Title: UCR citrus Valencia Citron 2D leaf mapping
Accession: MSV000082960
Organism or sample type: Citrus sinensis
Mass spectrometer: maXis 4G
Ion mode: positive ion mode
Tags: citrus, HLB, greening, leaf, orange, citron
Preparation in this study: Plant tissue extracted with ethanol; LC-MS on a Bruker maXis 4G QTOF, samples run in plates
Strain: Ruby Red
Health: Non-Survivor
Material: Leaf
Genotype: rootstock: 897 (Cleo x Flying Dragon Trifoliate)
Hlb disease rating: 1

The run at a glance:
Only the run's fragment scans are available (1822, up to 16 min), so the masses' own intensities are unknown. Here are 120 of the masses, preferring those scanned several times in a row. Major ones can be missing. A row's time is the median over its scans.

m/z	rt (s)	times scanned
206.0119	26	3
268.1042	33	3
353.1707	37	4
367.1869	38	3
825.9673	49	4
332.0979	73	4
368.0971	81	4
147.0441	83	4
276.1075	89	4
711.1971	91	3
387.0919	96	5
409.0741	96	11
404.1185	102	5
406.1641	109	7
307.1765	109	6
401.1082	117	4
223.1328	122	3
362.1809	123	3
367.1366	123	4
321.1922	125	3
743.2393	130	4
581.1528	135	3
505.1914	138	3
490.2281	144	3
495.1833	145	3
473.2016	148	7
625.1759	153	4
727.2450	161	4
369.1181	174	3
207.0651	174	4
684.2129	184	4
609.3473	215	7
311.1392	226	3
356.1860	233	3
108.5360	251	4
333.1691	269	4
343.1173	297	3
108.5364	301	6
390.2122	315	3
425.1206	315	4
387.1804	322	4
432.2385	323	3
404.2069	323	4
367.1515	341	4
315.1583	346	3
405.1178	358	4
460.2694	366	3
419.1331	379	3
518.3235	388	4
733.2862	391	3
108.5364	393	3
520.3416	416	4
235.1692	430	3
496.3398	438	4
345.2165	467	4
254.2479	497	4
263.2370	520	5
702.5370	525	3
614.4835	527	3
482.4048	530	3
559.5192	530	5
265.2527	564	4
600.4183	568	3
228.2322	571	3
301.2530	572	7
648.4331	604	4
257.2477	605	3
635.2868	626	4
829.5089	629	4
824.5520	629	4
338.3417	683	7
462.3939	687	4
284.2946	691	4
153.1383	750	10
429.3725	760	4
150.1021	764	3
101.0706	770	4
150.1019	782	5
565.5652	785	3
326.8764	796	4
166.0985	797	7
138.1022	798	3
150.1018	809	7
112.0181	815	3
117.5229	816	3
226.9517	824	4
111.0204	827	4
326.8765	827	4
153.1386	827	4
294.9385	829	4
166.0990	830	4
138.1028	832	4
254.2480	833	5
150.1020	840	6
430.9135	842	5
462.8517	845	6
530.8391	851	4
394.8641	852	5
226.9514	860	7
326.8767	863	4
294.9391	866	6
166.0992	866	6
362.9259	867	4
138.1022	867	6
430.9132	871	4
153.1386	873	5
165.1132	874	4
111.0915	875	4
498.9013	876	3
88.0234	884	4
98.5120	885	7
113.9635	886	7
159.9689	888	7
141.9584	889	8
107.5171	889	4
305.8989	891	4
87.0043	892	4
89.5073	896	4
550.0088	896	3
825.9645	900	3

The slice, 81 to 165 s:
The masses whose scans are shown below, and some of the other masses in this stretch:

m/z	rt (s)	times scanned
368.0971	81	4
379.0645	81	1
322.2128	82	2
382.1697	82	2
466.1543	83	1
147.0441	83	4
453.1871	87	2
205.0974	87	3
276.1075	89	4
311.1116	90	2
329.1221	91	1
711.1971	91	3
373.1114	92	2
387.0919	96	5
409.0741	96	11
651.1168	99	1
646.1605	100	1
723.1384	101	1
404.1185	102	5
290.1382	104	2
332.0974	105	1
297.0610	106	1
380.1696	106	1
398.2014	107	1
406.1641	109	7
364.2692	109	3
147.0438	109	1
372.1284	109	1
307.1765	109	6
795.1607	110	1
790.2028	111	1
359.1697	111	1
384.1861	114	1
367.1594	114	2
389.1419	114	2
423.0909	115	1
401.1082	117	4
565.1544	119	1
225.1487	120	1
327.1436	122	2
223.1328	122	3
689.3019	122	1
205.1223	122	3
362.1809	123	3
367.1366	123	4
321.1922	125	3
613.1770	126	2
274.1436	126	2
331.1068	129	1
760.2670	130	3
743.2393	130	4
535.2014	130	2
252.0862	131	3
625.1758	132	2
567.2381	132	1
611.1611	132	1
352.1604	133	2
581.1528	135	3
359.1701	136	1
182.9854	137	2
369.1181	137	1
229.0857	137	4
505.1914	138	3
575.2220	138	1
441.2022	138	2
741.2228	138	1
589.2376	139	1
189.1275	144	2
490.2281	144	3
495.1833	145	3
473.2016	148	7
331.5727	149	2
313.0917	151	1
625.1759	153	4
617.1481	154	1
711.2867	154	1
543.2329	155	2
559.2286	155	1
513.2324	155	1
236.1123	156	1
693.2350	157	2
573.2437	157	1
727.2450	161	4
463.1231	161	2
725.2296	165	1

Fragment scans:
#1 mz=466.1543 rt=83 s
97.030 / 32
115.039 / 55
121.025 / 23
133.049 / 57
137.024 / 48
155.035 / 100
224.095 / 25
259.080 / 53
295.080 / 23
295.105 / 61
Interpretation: Tentative composition C18H28NO13+. A better scan would help confirm this.

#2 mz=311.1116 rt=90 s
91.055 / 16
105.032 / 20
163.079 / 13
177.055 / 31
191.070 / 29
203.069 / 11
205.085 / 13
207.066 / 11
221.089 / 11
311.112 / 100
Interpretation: Tentative composition C15H19O7+. A better scan would help confirm this.

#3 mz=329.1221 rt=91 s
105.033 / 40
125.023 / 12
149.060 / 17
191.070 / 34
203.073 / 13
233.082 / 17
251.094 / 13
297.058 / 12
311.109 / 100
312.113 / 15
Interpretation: Tentative composition C15H21O8+. A better scan would help confirm this.

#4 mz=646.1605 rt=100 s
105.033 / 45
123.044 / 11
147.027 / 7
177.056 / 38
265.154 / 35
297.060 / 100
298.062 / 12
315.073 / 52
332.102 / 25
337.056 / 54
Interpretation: Tentative composition C26H32NO18+. Another ion of the same compound would help confirm this.
Annotated peaks: 337.056: C15H13O9+ | 315.073: C16H13NO6+• | 297.060: C13H13O8+ | 123.044: C7H7O2+ | 105.033: C7H5O+

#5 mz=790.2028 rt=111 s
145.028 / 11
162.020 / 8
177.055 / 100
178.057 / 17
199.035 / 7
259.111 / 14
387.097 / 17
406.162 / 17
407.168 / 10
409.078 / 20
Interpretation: Likely O-Feruloylgalactaric acid, COc1cc(C=CC(=O)OC(C(=O)O)C(O)C(O)C(O)C(=O)O)ccc1O or a close isomer (C16H18O11, [2M+NH4]+). Another ion of the same compound would help confirm this.
Annotated peaks: 409.078: C21H15NO8+• | 407.168: C21H27O8+ | 406.162: C21H26O8+• | 259.111: C19H15O+ | 177.055: C10H9O3+ | 145.028: C9H5O2+

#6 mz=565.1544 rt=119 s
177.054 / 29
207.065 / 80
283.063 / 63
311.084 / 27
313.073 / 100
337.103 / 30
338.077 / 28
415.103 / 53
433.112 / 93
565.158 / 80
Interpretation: Ion C26H29O14+, likely [M+H]+ of C26H28O14; structure open.

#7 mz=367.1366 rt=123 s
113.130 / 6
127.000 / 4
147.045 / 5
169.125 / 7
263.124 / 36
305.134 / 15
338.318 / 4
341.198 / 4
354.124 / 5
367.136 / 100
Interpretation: Tentative composition C16H24NaO8+.

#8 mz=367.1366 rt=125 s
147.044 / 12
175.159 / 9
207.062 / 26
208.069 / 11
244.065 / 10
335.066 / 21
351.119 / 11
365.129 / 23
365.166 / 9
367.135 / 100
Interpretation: Tentative composition C16H24NaO8+. A better scan would help confirm this.

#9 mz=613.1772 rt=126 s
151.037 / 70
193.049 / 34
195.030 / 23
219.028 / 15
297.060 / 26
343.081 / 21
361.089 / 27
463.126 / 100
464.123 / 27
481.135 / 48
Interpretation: Mass differences fit C5H8O4 to 481.135. Candidate ion formulas, none certain: C28H29N4O12+, score 0.10. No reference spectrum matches.

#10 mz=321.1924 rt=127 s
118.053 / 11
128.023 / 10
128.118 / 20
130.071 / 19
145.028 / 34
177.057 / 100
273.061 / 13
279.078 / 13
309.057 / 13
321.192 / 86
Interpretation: Ion C16H25N4O3+, likely [M+H]+ of C16H24N4O3; structure open. A better scan would help confirm this.
Annotated peaks: 321.192: precursor | 177.057: C13H7N+• | 145.028: C9H5O2+ | 128.118: C6H14N3+ | 118.053: C7H6N2+•

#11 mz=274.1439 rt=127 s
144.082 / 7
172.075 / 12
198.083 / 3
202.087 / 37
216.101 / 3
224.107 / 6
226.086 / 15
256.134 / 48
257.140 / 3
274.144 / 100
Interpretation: Ion C16H20NO3+, likely [M+H]+ of C16H19NO3; structure open.

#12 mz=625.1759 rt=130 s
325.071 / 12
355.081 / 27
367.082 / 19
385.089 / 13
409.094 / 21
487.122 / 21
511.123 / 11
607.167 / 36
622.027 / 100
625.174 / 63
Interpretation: Composition C28H33O16+; not identified further.

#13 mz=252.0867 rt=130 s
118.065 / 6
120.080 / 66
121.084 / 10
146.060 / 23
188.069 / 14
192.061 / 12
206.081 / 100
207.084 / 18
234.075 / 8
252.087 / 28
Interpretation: Ion C12H14NO5+, likely [M+H]+ of C12H13NO5; structure open. A better scan would help confirm this.
Annotated peaks: 252.087: precursor | 234.075: C12H12NO4+ (H2O lost) | 206.081: C11H12NO3+ (CH2O2 lost) | 146.060: C9H8NO+ | 118.065: C8H8N+

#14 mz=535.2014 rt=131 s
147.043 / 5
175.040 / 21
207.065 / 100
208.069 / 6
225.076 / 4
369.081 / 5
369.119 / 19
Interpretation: Tentative composition C23H35O14+. A better scan would help confirm this.
Annotated peaks: 225.076: C11H13O5+ | 207.065: C11H11O4+ | 175.040: C10H7O3+

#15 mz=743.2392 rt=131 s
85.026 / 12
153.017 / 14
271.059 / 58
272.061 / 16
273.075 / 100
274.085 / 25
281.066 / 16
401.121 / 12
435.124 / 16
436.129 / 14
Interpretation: Ion C33H43O19+, likely [M+H]+ of C33H42O19; structure open. Likely class: Flavonoids.
Annotated peaks: 273.075: C15H13O5+ | 271.059: C15H11O5+ | 153.017: C7H5O4+

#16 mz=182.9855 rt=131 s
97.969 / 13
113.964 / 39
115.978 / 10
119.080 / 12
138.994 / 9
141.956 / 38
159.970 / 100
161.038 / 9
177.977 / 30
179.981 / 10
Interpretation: Likely inorganic or metal-containing ion.

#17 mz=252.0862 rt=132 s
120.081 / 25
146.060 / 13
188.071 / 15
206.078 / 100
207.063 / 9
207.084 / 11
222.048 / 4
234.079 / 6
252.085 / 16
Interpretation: Composition C12H14NO5+; not identified further. A better scan would help confirm this.

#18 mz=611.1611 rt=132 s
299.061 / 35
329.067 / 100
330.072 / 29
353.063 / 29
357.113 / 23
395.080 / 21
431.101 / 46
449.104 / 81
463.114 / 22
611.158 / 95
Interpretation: Composition C27H31O16+; not identified further.

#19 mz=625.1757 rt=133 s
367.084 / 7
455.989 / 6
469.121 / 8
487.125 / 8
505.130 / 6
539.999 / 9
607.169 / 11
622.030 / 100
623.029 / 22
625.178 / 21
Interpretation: Composition C28H33O16+; not identified further. A better scan would help confirm this. Much of the strong signal is not assigned to this ion.

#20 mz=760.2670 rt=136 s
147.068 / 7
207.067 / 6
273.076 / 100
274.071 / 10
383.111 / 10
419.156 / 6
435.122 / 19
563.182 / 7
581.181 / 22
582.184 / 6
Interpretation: Appears at about the same time as scan 15, and together they fit one molecule, C33H42O19, as [M+H]+ there and [M+NH4]+ here. So this ion is probably C33H46NO19+.

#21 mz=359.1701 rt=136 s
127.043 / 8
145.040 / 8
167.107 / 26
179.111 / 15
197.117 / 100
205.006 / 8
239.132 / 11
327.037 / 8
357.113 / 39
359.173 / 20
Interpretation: Tentative composition C17H27O8+.
Annotated peaks: 359.173: precursor | 197.117: C11H17O3+ | 167.107: C10H15O2+

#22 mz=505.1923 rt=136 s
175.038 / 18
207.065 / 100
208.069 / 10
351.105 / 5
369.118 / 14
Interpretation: Tentatively COc1cc(C=CC(=O)OCC2OC(OCC(O)C(C)(O)CO)C(O)C(O)C2O)cc(OC)c1O or a related isomer (C22H32O13, [M+H]+). Likely class: Fatty Acyls.
Annotated peaks: 369.118: C17H21O9+ | 207.065: C11H11O4+ | 175.038: C10H7O3+
Candidates for C22H32O13 [M+H]+, with the chance of each: COc1cc(C=CC(=O)OCC2OC(OCC(O)C(C)(O)CO)C(O)C(O)C2O)cc(OC)c1O, p=0.25 | COc1cc(C=CC(=O)OCC2OC(OCC(C)(O)C(O)CO)C(O)C(O)C2O)cc(OC)c1O, p=0.10 | not listed, p=0.65

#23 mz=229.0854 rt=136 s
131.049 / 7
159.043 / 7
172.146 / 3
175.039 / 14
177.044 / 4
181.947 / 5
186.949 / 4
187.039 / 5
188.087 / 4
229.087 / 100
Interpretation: Composition C14H13O3+; not identified further. A better scan would help confirm this.

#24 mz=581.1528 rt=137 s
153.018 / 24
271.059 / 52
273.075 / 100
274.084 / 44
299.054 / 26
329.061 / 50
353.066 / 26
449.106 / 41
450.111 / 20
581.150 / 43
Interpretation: No confident formula. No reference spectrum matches.

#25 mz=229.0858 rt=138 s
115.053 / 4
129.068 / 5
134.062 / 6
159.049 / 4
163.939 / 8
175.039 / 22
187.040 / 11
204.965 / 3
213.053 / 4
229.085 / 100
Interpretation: Composition C14H13O3+; not identified further.

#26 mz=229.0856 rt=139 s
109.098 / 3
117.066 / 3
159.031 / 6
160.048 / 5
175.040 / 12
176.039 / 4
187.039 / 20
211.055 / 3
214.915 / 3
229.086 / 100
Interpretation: Ion C14H13O3+, likely [M+H]+ of C14H12O3; structure open.

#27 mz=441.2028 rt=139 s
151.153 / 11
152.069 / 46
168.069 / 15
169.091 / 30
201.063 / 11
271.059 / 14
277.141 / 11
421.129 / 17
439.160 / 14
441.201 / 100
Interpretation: Tentative composition C24H29N2O6+. A better scan would help confirm this.

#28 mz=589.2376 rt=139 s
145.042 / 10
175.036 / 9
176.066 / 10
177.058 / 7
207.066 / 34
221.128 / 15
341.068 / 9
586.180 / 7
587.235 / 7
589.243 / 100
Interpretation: No confident formula. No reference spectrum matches.

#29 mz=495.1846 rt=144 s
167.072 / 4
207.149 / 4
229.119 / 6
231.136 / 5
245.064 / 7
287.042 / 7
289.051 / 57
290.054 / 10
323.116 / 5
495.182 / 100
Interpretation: Composition C22H32NaO11+; not identified further. A better scan would help confirm this.

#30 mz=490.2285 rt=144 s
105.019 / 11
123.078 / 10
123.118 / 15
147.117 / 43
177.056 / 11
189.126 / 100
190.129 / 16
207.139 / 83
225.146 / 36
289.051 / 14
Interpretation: Tentative composition C22H36NO11+. A better scan would help confirm this.

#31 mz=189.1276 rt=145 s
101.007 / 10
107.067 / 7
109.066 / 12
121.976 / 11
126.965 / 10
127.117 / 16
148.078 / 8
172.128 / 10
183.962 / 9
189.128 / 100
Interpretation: Tentative composition C13H17O+. A better scan would help confirm this.

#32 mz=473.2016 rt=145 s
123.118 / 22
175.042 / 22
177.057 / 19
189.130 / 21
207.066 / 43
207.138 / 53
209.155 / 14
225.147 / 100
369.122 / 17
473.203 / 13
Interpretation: Composition C22H33O11+; not identified further. A better scan would help confirm this.

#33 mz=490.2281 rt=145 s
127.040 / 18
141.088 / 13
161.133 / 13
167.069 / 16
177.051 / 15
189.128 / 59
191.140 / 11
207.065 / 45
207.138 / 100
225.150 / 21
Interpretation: Ion C22H36NO11+, likely [M+NH4]+ of C22H32O11; structure open.
Annotated peaks: 207.138: C13H19O2+ | 207.065: C11H11O4+ | 189.128: C13H17O+ | 167.069: C9H11O3+ | 161.133: C12H17+

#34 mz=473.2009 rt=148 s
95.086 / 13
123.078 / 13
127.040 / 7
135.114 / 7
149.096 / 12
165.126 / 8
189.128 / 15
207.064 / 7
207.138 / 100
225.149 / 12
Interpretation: Comes out with scan 33, and the two masses fit one molecule, C22H32O11, as [M+NH4]+ there and [M+H]+ here. So this ion is probably C22H33O11+.
Annotated peaks: 207.138: C13H19O2+ | 207.064: C11H11O4+ | 149.096: C10H13O+ | 95.086: C7H11+

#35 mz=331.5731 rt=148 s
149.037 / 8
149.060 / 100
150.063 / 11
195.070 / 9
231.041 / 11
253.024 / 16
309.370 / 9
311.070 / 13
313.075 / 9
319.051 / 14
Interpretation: No confident formula. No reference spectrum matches.

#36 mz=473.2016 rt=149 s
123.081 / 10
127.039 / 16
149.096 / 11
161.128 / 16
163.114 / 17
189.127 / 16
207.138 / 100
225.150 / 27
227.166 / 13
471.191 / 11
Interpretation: Appears at about the same time as scan 33, and the two masses fit one molecule, C22H32O11, as [M+NH4]+ there and [M+H]+ here. So this ion is probably C22H33O11+.
Annotated peaks: 207.138: C13H19O2+ | 189.127: C13H17O+ | 149.096: C10H13O+ | 127.039: C6H7O3+ | 123.081: C8H11O+

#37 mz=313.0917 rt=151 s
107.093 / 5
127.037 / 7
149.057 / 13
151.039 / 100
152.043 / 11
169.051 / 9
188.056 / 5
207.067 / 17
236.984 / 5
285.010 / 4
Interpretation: Tentative composition C14H17O8+. A better scan would help confirm this.
Annotated peaks: 151.039: C8H7O3+

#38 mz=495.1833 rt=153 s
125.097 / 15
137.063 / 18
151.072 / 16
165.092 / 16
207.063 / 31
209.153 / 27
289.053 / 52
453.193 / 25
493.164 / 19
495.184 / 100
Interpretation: Elutes with scan 33, and the two masses fit one molecule, C22H32O11, as [M+NH4]+ there and [M+Na]+ here. So this ion is probably C22H32NaO11+.
Annotated peaks: 495.184: precursor | 289.053: C9H14NaO9+ | 209.153: C13H21O2+ | 207.063: C9H12NaO4+ | 165.092: C10H13O2+ | 151.072: C7H12NaO2+ | 125.097: C8H13O+

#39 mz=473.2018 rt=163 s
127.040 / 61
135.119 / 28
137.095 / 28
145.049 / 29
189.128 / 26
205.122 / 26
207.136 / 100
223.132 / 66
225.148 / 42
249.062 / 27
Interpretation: This mass peaks at the same time as that of scan 33, and together they fit one molecule, C22H32O11, as [M+NH4]+ there and [M+H]+ here. That would make the ion C22H33O11+.

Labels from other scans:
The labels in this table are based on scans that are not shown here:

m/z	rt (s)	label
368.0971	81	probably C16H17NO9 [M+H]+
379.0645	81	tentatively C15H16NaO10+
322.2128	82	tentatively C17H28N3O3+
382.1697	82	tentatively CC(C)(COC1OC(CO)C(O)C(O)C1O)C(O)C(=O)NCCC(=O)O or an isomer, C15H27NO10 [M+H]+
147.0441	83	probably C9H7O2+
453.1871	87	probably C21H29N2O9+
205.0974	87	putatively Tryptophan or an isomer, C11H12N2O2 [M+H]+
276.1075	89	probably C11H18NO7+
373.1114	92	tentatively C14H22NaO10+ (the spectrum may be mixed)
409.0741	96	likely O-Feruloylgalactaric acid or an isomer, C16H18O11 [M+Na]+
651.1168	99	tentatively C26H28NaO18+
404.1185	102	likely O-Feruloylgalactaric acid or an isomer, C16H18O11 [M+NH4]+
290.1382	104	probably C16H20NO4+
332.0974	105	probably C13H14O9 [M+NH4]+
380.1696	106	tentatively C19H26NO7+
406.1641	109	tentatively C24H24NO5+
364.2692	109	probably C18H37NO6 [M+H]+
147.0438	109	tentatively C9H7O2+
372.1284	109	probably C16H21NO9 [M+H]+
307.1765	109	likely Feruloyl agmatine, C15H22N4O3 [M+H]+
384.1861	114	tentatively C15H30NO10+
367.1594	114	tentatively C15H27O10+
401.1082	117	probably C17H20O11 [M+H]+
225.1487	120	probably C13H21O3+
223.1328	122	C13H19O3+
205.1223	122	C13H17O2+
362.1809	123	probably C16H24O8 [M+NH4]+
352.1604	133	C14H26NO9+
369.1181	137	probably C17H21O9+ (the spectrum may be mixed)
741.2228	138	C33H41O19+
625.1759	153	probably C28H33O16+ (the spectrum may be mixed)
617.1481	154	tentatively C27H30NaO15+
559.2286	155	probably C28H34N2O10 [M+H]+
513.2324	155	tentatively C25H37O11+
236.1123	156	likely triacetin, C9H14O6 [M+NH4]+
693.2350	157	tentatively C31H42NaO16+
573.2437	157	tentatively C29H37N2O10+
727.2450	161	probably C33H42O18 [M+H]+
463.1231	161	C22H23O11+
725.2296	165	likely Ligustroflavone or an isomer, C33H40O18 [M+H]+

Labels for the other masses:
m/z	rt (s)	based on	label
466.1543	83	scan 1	tentatively C18H28NO13+
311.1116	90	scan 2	tentatively C15H19O7+
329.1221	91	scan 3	tentatively C15H21O8+
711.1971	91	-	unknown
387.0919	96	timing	probably [M+H]+ of the molecule that gives 409.0741 (likely O-Feruloylgalactaric acid or an isomer)
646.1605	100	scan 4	tentatively C26H32NO18+
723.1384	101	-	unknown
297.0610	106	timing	probably [M+H-H2O]+ of the molecule that gives 332.0974 (C13H14O9)
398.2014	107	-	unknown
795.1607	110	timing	probably [2M+Na]+ of the molecule that gives 790.2028 (likely O-Feruloylgalactaric acid or an isomer)
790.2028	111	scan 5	likely O-Feruloylgalactaric acid or an isomer, C16H18O11 [2M+NH4]+
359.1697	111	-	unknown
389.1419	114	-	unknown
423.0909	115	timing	probably [M+Na]+ of the molecule that gives 401.1082 (C17H20O11)
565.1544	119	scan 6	probably C26H28O14 [M+H]+
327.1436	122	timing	probably [M+H-H2O]+ of the molecule that gives 362.1809 (C16H24O8)
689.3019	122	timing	probably [2M+H]+ of the molecule that gives 362.1809 (C16H24O8)
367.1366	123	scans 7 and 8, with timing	probably [M+Na]+ of the molecule that gives 362.1809 (C16H24O8)
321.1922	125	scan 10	probably C16H24N4O3 [M+H]+
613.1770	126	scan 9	unknown
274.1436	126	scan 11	probably C16H19NO3 [M+H]+
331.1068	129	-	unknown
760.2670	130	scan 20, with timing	probably [M+NH4]+ of the molecule that gives 743.2393 (C33H42O19)
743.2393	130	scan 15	probably C33H42O19 [M+H]+
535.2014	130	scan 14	tentatively C23H35O14+
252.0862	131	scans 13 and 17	probably C12H13NO5 [M+H]+
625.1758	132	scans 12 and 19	probably C28H33O16+
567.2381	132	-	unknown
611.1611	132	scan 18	probably C27H31O16+
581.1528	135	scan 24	unknown
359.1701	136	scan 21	tentatively C17H27O8+
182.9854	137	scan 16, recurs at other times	probably an inorganic or metal-containing ion (perhaps background, or a peak's tail)
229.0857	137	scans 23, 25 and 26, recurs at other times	probably C14H12O3 [M+H]+ (perhaps background, or a peak's tail)
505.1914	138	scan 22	tentatively COc1cc(C=CC(=O)OCC2OC(OCC(O)C(C)(O)CO)C(O)C(O)C2O)cc(OC)c1O or an isomer, C22H32O13 [M+H]+
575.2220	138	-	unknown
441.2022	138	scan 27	tentatively C24H29N2O6+
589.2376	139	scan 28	unknown
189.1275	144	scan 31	tentatively C13H17O+
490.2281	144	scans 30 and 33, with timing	probably [M+NH4]+ of the molecule that gives 473.2016 (C22H32O11)
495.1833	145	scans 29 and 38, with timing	probably [M+Na]+ of the molecule that gives 473.2016 (C22H32O11)
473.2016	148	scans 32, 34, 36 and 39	probably C22H32O11 [M+H]+
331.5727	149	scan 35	unknown
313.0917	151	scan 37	tentatively C14H17O8+
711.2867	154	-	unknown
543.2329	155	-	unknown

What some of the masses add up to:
- At 96 s, 2 masses probably come from one molecule, likely O-Feruloylgalactaric acid or an isomer (C16H18O11): 409.0741 [M+Na]+ and 387.0919 [M+H]+.
- At 105 s, 2 masses probably come from one molecule, C13H14O9: 332.0974 [M+NH4]+ and 297.0610 [M+H-H2O]+.
- At 111 s, 2 masses probably come from one molecule, likely O-Feruloylgalactaric acid or an isomer (C16H18O11): 790.2028 [2M+NH4]+ and 795.1607 [2M+Na]+.
- At 117 s, 2 masses probably come from one molecule, C17H20O11: 401.1082 [M+H]+ and 423.0909 [M+Na]+.
- At 123 s, 4 masses probably come from one molecule, C16H24O8: 362.1809 [M+NH4]+, 367.1366 [M+Na]+, 327.1436 [M+H-H2O]+ and 689.3019 [2M+H]+.
- At 130 s, 2 masses probably come from one molecule, C33H42O19: 743.2393 [M+H]+ and 760.2670 [M+NH4]+.
- At 148 s, 3 masses probably come from one molecule, C22H32O11: 473.2016 [M+H]+, 495.1833 [M+Na]+ and 490.2281 [M+NH4]+.